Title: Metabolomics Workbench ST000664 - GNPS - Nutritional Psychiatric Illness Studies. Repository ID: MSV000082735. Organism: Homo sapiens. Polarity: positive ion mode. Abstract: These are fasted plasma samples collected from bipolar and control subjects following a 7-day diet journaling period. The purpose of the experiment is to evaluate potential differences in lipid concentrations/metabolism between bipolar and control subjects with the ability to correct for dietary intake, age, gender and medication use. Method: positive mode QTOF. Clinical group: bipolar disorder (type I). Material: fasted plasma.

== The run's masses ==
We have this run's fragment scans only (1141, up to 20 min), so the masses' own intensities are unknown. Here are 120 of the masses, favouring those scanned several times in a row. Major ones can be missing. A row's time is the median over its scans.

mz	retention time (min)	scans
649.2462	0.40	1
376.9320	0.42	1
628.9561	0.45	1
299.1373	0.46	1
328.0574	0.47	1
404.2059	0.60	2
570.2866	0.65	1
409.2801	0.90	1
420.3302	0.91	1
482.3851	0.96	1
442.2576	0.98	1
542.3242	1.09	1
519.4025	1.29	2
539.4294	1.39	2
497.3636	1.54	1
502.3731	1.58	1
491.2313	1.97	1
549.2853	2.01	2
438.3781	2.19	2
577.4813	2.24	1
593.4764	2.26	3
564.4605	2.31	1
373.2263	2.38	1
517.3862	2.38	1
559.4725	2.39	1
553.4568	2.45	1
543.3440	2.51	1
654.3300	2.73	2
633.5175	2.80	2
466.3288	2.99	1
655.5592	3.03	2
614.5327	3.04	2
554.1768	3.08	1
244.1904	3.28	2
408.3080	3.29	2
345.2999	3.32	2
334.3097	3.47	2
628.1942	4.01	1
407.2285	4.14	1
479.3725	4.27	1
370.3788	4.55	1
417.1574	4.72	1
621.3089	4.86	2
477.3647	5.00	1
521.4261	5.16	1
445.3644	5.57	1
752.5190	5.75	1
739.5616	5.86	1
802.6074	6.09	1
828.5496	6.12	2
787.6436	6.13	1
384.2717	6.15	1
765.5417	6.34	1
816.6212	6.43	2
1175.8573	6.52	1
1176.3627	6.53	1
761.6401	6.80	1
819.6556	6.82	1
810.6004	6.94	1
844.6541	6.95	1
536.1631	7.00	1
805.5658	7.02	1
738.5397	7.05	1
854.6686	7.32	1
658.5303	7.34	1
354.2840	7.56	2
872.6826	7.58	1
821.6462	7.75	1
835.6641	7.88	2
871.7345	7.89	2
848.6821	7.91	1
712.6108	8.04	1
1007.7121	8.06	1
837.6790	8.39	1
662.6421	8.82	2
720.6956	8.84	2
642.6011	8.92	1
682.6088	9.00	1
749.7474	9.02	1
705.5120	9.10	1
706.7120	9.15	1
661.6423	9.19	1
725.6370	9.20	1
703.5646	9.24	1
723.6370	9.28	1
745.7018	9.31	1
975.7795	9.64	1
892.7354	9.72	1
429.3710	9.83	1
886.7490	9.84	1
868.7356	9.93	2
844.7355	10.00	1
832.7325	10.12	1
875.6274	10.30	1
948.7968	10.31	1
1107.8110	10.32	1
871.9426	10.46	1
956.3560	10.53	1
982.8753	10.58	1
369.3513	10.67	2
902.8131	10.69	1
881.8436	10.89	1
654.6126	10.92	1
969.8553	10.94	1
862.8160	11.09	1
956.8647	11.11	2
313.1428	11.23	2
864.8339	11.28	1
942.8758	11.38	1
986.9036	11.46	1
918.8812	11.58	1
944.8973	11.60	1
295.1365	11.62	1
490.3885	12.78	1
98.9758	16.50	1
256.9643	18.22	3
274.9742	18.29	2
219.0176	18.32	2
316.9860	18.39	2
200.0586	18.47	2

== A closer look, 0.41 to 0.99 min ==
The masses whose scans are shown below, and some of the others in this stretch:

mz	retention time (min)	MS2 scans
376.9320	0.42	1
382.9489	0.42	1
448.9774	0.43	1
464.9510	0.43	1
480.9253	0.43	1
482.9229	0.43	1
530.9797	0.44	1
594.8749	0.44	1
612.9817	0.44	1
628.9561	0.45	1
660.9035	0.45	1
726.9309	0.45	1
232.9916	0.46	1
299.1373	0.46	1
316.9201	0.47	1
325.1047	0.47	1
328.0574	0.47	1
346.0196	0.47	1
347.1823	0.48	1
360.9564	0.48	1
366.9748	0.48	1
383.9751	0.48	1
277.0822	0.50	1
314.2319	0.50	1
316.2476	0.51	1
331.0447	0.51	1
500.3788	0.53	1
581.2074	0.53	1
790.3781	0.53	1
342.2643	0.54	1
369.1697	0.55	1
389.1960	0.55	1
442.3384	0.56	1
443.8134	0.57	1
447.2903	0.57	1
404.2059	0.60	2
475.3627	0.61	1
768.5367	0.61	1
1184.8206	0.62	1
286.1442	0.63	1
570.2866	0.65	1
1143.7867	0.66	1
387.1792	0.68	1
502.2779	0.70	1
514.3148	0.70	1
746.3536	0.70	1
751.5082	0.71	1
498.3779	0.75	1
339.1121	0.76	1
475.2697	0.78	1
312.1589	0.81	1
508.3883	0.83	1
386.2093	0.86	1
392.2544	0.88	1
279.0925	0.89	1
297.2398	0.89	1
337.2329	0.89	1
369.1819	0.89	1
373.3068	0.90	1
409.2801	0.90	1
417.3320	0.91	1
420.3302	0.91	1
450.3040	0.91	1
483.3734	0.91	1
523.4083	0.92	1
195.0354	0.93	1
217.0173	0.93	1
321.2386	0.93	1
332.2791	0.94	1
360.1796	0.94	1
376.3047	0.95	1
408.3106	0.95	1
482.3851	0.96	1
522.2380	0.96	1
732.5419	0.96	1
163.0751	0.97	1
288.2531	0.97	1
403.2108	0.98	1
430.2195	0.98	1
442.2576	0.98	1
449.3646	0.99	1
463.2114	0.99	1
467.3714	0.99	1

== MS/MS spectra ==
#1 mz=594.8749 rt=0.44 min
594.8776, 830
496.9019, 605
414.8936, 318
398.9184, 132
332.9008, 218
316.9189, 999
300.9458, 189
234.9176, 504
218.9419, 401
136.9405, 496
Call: Reads as inorganic or metal-containing ion.

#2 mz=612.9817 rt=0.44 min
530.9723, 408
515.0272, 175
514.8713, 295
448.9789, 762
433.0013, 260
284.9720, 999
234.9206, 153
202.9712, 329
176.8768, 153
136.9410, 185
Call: Reads as inorganic or metal-containing ion. This scan alone may not settle the call.

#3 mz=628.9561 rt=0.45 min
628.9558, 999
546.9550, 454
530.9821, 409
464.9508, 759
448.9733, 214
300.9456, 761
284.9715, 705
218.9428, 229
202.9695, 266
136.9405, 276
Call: Reads as inorganic or metal-containing ion.

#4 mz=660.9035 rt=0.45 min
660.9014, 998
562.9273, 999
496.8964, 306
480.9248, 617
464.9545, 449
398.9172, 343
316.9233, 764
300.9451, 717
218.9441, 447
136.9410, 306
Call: Reads as inorganic or metal-containing ion.

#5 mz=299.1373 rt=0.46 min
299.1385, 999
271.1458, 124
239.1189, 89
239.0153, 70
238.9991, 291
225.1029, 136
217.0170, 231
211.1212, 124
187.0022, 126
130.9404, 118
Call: Tentative composition C17H19N2O3+. This scan alone may not settle the call.

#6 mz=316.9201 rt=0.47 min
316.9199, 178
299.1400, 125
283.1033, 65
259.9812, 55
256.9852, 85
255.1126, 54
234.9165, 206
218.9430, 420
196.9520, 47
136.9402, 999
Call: Likely salt cluster ion: C4H9O8PNaK2+.

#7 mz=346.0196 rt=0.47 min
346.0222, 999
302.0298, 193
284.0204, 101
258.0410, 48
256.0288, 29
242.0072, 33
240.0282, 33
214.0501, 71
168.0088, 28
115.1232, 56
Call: Reads as metal adduct ion.

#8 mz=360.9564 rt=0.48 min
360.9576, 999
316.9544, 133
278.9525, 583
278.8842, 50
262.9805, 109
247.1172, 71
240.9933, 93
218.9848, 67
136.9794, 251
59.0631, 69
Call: Reads as inorganic or metal-containing ion.

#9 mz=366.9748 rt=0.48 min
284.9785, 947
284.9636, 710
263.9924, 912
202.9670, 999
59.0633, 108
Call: Reads as inorganic or metal-containing ion. This scan alone may not settle the call.

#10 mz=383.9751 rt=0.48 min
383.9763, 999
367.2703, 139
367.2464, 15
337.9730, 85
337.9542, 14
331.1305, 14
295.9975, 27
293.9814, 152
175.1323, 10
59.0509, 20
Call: Tentative composition C15H11ClNO5S2+.
Possible structures for C15H10ClNO5S2 [M+H]+ (probability):
  O=C(O)CC12CSc3[nH]c(=O)sc3C1c1cc(Cl)ccc1OC2=O (29%)
  none of these (71%)
Peak formulas, by exact mass:
  293.9814: C13H9ClNOS2+ (C2H2O4 lost)
  295.9975: C13H11ClNOS2+ (C2O4 lost)
  337.9730: C14H9ClNO3S2+ (CH2O2 lost)
  383.9763: C15H11ClNO5S2+ precursor

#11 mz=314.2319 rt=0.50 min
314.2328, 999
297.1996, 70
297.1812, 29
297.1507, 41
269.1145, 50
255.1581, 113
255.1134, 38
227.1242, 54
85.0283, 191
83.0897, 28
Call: Ion formula C17H32NO4+; adduct and structure open.

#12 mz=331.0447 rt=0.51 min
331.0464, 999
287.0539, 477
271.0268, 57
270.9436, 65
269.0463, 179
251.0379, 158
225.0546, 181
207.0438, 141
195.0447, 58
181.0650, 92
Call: Likely calcium adduct ion: CaC10H15N2O8+.

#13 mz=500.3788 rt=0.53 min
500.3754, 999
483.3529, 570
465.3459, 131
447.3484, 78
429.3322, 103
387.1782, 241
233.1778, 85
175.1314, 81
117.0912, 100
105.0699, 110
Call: Losses from the precursor: NH3 to 483.3529, H2O + NH3 to 465.3459. By mass alone: 105.0699 C8H9+.

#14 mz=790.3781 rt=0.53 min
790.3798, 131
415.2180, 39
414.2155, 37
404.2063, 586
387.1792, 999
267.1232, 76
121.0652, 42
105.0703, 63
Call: Likely formula C22H26O6 ([2M+NH4]+, ion C44H56NO12+). This ion alone may not settle the call.
Peak formulas, by exact mass:
  105.0703: C8H9+
  121.0652: C8H9O+
  267.1232: C14H19O5+
  387.1792: C22H27O6+
  404.2063: C22H30NO6+
  790.3798: C44H56NO12+ precursor

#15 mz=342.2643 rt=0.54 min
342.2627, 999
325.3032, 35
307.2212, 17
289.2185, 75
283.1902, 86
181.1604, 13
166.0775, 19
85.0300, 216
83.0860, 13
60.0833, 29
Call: Tentative composition C19H36NO4+.
Peak formulas, by exact mass:
  83.0860: C6H11+
  85.0300: C4H5O2+
  181.1604: C12H21O+
  283.1902: C16H27O4+ (C3H9N lost)
  289.2185: C19H29O2+ (2 H2O + NH3 lost)
  342.2627: C19H36NO4+ precursor

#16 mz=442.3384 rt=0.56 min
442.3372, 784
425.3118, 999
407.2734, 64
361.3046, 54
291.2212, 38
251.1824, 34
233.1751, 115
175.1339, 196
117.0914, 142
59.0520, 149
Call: Likely PPG (7), CC(O)COC(C)COC(C)COC(C)COC(C)COC(C)COC(C)CO or a close isomer (C21H44O8, [M+NH4]+). Likely class: Organooxygen compounds.
Possible structures for C21H44O8 [M+NH4]+ (probability):
  PPG (7), CC(O)COC(C)COC(C)COC(C)COC(C)COC(C)COC(C)CO (41%)
  CC(O)COCC(C)OCC(C)OCC(C)OCC(C)OCC(C)OCC(C)O (7%)
  OCCCOCCCOCCCOCCCOCCCOCCCOCCCO (6%)
  none of these (46%)
Peak formulas, by exact mass:
  117.0914: C6H13O2+
  175.1339: C9H19O3+
  233.1751: C12H25O4+
  425.3118: C21H45O8+ (NH3 lost)
  442.3372: C21H48NO8+ precursor

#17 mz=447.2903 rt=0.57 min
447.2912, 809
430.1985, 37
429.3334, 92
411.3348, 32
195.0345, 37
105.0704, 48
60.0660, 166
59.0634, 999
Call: Elutes with scan 16, and together they fit one molecule, C21H44O8, as [M+NH4]+ there and [M+Na]+ here. So this ion is probably C21H44NaO8+.

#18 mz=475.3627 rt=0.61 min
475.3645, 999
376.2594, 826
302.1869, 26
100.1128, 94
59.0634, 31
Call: By mass alone: 100.1128 C6H14N+. Tentative formulas, best first: C27H47N4O3+, score 0.14.

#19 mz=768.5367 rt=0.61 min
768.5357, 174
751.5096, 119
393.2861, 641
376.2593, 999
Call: [2M+NH4]+ of C21H33N3O3; best candidate, uncertain: CC(C)(C)C(=O)Nc1cc(NC(=O)C(C)(C)C)cc(NC(=O)C(C)(C)C)c1. This ion alone may not settle the call.
Peak formulas, by exact mass:
  751.5096: C42H67N6O6+ (NH3 lost)
  768.5357: C42H70N7O6+ precursor

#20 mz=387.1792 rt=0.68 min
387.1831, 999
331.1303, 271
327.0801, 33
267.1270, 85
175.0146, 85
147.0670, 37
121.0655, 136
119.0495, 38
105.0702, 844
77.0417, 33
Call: [M+H]+ of C22H26O6; best candidate, uncertain: Cc1ccc(C2OC3COC(c4ccc(C)cc4)OC3C(C(O)CO)O2)cc1.
Possible structures for C22H26O6 [M+H]+ (probability):
  Cc1ccc(C2OC3COC(c4ccc(C)cc4)OC3C(C(O)CO)O2)cc1 (51%)
  Cc1ccc(C2OCC(C(O)C(O)C3COC(c4ccc(C)cc4)O3)O2)cc1 (5%)
  none of these (44%)
Peak formulas, by exact mass:
  105.0702: C8H9+
  119.0495: C8H7O+
  121.0655: C8H9O+
  387.1831: C22H27O6+ precursor

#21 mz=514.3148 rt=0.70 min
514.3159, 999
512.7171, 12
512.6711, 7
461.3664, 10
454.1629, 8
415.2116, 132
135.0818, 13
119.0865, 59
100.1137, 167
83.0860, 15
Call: By mass alone: 135.0818 C9H11O+, 119.0865 C9H11+, 100.1137 C6H14N+, 83.0860 C6H11+. Tentative formulas, best first: C30H44NO6+, score 0.44.

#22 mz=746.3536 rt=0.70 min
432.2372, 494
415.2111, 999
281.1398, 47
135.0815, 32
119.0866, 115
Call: By mass alone: 119.0866 C9H11+. Tentative formulas, best first: C35H56NO16+, score 0.16.

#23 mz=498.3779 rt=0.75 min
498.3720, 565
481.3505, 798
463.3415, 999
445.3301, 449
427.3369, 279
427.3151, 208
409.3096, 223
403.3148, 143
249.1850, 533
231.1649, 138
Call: Losses from the precursor: H2O + NH3 to 463.3415.

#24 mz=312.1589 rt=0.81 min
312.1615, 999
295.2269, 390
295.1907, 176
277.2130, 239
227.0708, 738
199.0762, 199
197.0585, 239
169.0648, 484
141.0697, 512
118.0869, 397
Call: [M+H]+ of C19H21NO3; best candidate, uncertain: Piperettine, O=C(C=CC=CC=Cc1ccc2c(c1)OCO2)N1CCCCC1.
Possible structures for C19H21NO3 [M+H]+ (probability):
  Piperettine, O=C(C=CC=CC=Cc1ccc2c(c1)OCO2)N1CCCCC1 (68%)
  none of these (32%)
Peak formulas, by exact mass:
  118.0869: C5H12NO2+
  141.0697: C11H9+
  169.0648: C12H9O+
  199.0762: C13H11O2+
  227.0708: C14H11O3+ (C5H11N lost)
  312.1615: C19H22NO3+ precursor

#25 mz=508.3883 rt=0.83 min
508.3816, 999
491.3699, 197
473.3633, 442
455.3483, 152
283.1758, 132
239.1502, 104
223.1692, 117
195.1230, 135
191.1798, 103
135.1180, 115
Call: By mass alone: 135.1180 C10H15+.

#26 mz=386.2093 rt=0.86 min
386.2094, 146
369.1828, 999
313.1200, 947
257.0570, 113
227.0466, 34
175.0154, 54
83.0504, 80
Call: Tentative composition C19H33NO5P+.
Peak formulas, by exact mass:
  83.0504: C5H7O+
  175.0154: C6H8O4P+
  257.0570: C11H14O5P+
  313.1200: C15H22O5P+ (C4H11N lost)
  369.1828: C19H30O5P+ (NH3 lost)
  386.2094: C19H33NO5P+ precursor

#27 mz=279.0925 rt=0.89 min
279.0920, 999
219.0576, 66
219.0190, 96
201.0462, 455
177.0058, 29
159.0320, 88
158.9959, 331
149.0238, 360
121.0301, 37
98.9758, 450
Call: [M+H]+ of C18H15OP: Triphenylphosphine oxide, O=P(c1ccccc1)(c1ccccc1)c1ccccc1, or an isomer much like it.

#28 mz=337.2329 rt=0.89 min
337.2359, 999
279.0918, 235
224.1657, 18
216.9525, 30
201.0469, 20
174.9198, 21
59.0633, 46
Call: Tentative composition C18H34NaO4+. This ion alone may not settle the call.

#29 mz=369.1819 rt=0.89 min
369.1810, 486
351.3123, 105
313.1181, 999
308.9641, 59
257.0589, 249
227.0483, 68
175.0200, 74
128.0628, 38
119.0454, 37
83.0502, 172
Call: Tentative composition C21H25N2O4+. This scan alone may not settle the call.
Peak formulas, by exact mass:
  83.0502: C5H7O+
  313.1181: C17H17N2O4+ (C4H8 lost)
  369.1810: C21H25N2O4+ precursor

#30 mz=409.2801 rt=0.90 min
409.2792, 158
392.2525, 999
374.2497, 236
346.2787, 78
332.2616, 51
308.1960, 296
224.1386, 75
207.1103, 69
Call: Tentative composition C21H37N4O4+.
Possible structures for C21H33N3O4 [M+NH4]+ (probability):
  CC(C)(C)C(=O)Nc1cc(NC(=O)C(C)(C)C)c(O)c(NC(=O)C(C)(C)C)c1 (in silico) (17%)
  none of these (83%)
Peak formulas, by exact mass:
  207.1103: C6H15N4O4+
  224.1386: C11H18N3O2+
  308.1960: C16H26N3O3+
  392.2525: C21H34N3O4+ (NH3 lost)
  409.2792: C21H37N4O4+ precursor

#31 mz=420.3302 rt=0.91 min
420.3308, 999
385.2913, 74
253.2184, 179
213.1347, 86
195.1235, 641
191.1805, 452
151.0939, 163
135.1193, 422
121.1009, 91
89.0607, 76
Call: Likely formula C22H42O6 ([M+NH4]+, ion C22H46NO6+).
Peak formulas, by exact mass:
  121.1009: C9H13+
  191.1805: C14H23+
  195.1235: C8H19O5+
  420.3308: C22H46NO6+ precursor

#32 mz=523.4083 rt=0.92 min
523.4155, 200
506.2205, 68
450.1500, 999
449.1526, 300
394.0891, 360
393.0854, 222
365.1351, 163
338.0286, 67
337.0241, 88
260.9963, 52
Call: Tentative composition C30H55N2O5+. This ion alone may not settle the call. Some main peaks are unassigned, so the spectrum may be mixed.

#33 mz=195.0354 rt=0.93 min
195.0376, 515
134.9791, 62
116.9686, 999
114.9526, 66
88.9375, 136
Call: Reads as inorganic or metal-containing ion.

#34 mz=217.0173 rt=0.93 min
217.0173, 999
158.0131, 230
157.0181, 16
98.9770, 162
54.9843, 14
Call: Likely iron adduct ion: FeC10H11NO+.

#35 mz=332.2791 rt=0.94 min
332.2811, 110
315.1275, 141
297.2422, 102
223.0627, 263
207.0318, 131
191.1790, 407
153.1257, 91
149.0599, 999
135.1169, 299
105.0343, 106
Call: Tentative composition C18H38NO4+. This scan alone may not settle the call.

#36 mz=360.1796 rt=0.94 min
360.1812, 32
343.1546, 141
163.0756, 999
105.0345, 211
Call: [M+NH4]+ of C20H22O5; a weak lead is Di(propylene glycol) dibenzoate, CC(COCC(C)OC(=O)c1ccccc1)OC(=O)c1ccccc1 or something close to it.
Possible structures for C20H22O5 [M+NH4]+ (probability):
  Di(propylene glycol) dibenzoate, CC(COCC(C)OC(=O)c1ccccc1)OC(=O)c1ccccc1 (40%)
  3-(3-benzoyloxypropoxy)propyl benzoate, O=C(OCCCOCCCOC(=O)c1ccccc1)c1ccccc1 (8%)
  2-(2-benzoyloxypropoxy)propyl benzoate, CC(COC(=O)c1ccccc1)OCC(C)OC(=O)c1ccccc1 (4%)
  2-(1-benzoyloxypropan-2-yloxy)propyl benzoate, CC(COC(=O)c1ccccc1)OC(C)COC(=O)c1ccccc1 (3%)
  none of these (45%)
Peak formulas, by exact mass:
  105.0345: C7H5O+
  163.0756: C10H11O2+
  343.1546: C20H23O5+ (NH3 lost)
  360.1812: C20H26NO5+ precursor

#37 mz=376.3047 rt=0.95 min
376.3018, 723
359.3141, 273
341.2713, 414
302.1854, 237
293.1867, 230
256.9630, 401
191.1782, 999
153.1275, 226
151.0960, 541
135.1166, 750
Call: Losses from the precursor: H2O + NH3 to 341.2713.

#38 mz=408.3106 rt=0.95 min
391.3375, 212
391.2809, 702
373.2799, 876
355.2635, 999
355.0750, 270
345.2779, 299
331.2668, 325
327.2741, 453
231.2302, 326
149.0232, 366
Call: Ion formula C24H42NO4+; adduct and structure open.

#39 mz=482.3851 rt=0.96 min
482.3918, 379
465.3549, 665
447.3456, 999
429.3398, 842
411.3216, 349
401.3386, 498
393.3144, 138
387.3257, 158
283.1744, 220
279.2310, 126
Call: Likely formula C28H48O5 ([M+NH4]+, ion C28H52NO5+).
Peak formulas, by exact mass:
  279.2310: C18H31O2+
  387.3257: C26H43O2+
  393.3144: C28H41O+
  429.3398: C28H45O3+ (2 H2O + NH3 lost)
  447.3456: C28H47O4+ (H2O + NH3 lost)
  465.3549: C28H49O5+ (NH3 lost)

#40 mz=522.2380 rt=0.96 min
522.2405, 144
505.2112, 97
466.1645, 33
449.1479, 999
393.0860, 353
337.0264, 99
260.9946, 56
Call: Tentative formulas, best first: C27H37N3NaO4S+, score 0.08.

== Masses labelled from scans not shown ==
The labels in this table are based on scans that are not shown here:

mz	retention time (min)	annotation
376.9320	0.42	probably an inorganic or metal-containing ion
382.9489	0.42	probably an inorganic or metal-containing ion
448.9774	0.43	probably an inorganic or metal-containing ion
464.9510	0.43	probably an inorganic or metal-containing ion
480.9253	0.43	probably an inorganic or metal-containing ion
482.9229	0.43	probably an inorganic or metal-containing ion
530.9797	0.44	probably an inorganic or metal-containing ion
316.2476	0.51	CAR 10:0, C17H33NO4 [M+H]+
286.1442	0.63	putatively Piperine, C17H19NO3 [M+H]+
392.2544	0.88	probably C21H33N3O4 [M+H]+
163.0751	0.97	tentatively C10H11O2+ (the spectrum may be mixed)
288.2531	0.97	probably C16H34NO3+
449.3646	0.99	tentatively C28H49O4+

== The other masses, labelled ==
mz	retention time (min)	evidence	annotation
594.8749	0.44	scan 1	probably an inorganic or metal-containing ion
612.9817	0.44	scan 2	probably an inorganic or metal-containing ion
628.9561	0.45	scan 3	probably an inorganic or metal-containing ion
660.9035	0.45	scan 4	probably an inorganic or metal-containing ion
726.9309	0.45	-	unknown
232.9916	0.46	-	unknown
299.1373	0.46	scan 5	tentatively C17H19N2O3+
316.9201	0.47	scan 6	probably a salt cluster ion
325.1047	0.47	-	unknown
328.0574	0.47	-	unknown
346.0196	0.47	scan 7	probably a metal adduct ion
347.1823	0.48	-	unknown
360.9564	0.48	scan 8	probably an inorganic or metal-containing ion
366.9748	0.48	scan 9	probably an inorganic or metal-containing ion
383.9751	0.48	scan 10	tentatively C15H11ClNO5S2+
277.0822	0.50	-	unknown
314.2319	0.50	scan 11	probably C17H32NO4+
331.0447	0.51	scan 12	probably a calcium adduct ion
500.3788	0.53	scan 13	unknown
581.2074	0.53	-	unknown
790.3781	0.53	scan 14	probably C22H26O6 [2M+NH4]+
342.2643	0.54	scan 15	tentatively C19H36NO4+
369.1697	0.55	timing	probably [M+H-H2O]+ of the molecule that gives 790.3781 (C22H26O6)
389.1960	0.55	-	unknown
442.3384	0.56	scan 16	likely PPG (7) or an isomer, C21H44O8 [M+NH4]+, usually a lab contaminant
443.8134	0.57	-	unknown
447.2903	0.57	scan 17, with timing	probably [M+Na]+ of the molecule that gives 442.3384 (likely PPG (7) or an isomer), usually a lab contaminant
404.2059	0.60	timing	probably [M+NH4]+ of the molecule that gives 387.1792 (C22H26O6)
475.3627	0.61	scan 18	unknown
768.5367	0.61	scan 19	tentatively CC(C)(C)C(=O)Nc1cc(NC(=O)C(C)(C)C)cc(NC(=O)C(C)(C)C)c1, C21H33N3O3 [2M+NH4]+, usually a lab contaminant
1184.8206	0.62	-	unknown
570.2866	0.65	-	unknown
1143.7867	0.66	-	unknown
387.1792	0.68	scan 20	tentatively Cc1ccc(C2OC3COC(c4ccc(C)cc4)OC3C(C(O)CO)O2)cc1, C22H26O6 [M+H]+
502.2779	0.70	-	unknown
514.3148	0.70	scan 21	unknown
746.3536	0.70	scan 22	unknown
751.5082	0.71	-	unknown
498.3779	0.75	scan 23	unknown
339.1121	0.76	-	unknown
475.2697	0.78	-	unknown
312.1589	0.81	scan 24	tentatively Piperettine, C19H21NO3 [M+H]+
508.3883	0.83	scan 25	unknown
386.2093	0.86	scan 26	tentatively C19H33NO5P+
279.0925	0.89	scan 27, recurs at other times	likely Triphenylphosphine oxide or an isomer, C18H15OP [M+H]+, usually a lab contaminant (perhaps background, or a peak's tail)
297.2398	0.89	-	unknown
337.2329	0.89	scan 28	tentatively C18H34NaO4+
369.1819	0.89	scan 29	tentatively C21H25N2O4+
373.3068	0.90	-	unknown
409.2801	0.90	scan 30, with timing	probably [M+NH4]+ of the molecule that gives 392.2544 (C21H33N3O4)
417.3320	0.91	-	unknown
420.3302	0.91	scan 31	probably C22H42O6 [M+NH4]+
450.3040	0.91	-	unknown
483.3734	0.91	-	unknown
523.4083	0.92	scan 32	tentatively C30H55N2O5+ (the spectrum may be mixed)
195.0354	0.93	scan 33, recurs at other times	probably an inorganic or metal-containing ion (perhaps background, or a peak's tail)
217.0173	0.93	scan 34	probably an iron adduct ion
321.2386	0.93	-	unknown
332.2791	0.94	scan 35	tentatively C18H38NO4+
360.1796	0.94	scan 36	tentatively Di(propylene glycol) dibenzoate or an isomer, C20H22O5 [M+NH4]+, usually a lab contaminant
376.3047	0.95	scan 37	unknown
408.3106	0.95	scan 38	probably C24H42NO4+
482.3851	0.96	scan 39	probably C28H48O5 [M+NH4]+
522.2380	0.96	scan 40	unknown
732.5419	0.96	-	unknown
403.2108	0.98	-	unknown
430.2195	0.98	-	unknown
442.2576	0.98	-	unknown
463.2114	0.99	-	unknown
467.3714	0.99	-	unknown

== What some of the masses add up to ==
- At 0.53 min, 2 masses probably come from one molecule, C22H26O6: 790.3781 [2M+NH4]+ and 369.1697 [M+H-H2O]+.
- At 0.56 min, 2 masses probably come from one molecule, likely PPG (7) or an isomer (C21H44O8), usually a lab contaminant: 442.3384 [M+NH4]+ and 447.2903 [M+Na]+.
- At 0.68 min, 2 masses probably come from one molecule, tentatively Cc1ccc(C2OC3COC(c4ccc(C)cc4)OC3C(C(O)CO)O2)cc1 (C22H26O6): 387.1792 [M+H]+ and 404.2059 [M+NH4]+.
- At 0.88 min, 2 masses probably come from one molecule, C21H33N3O4: 392.2544 [M+H]+ and 409.2801 [M+NH4]+.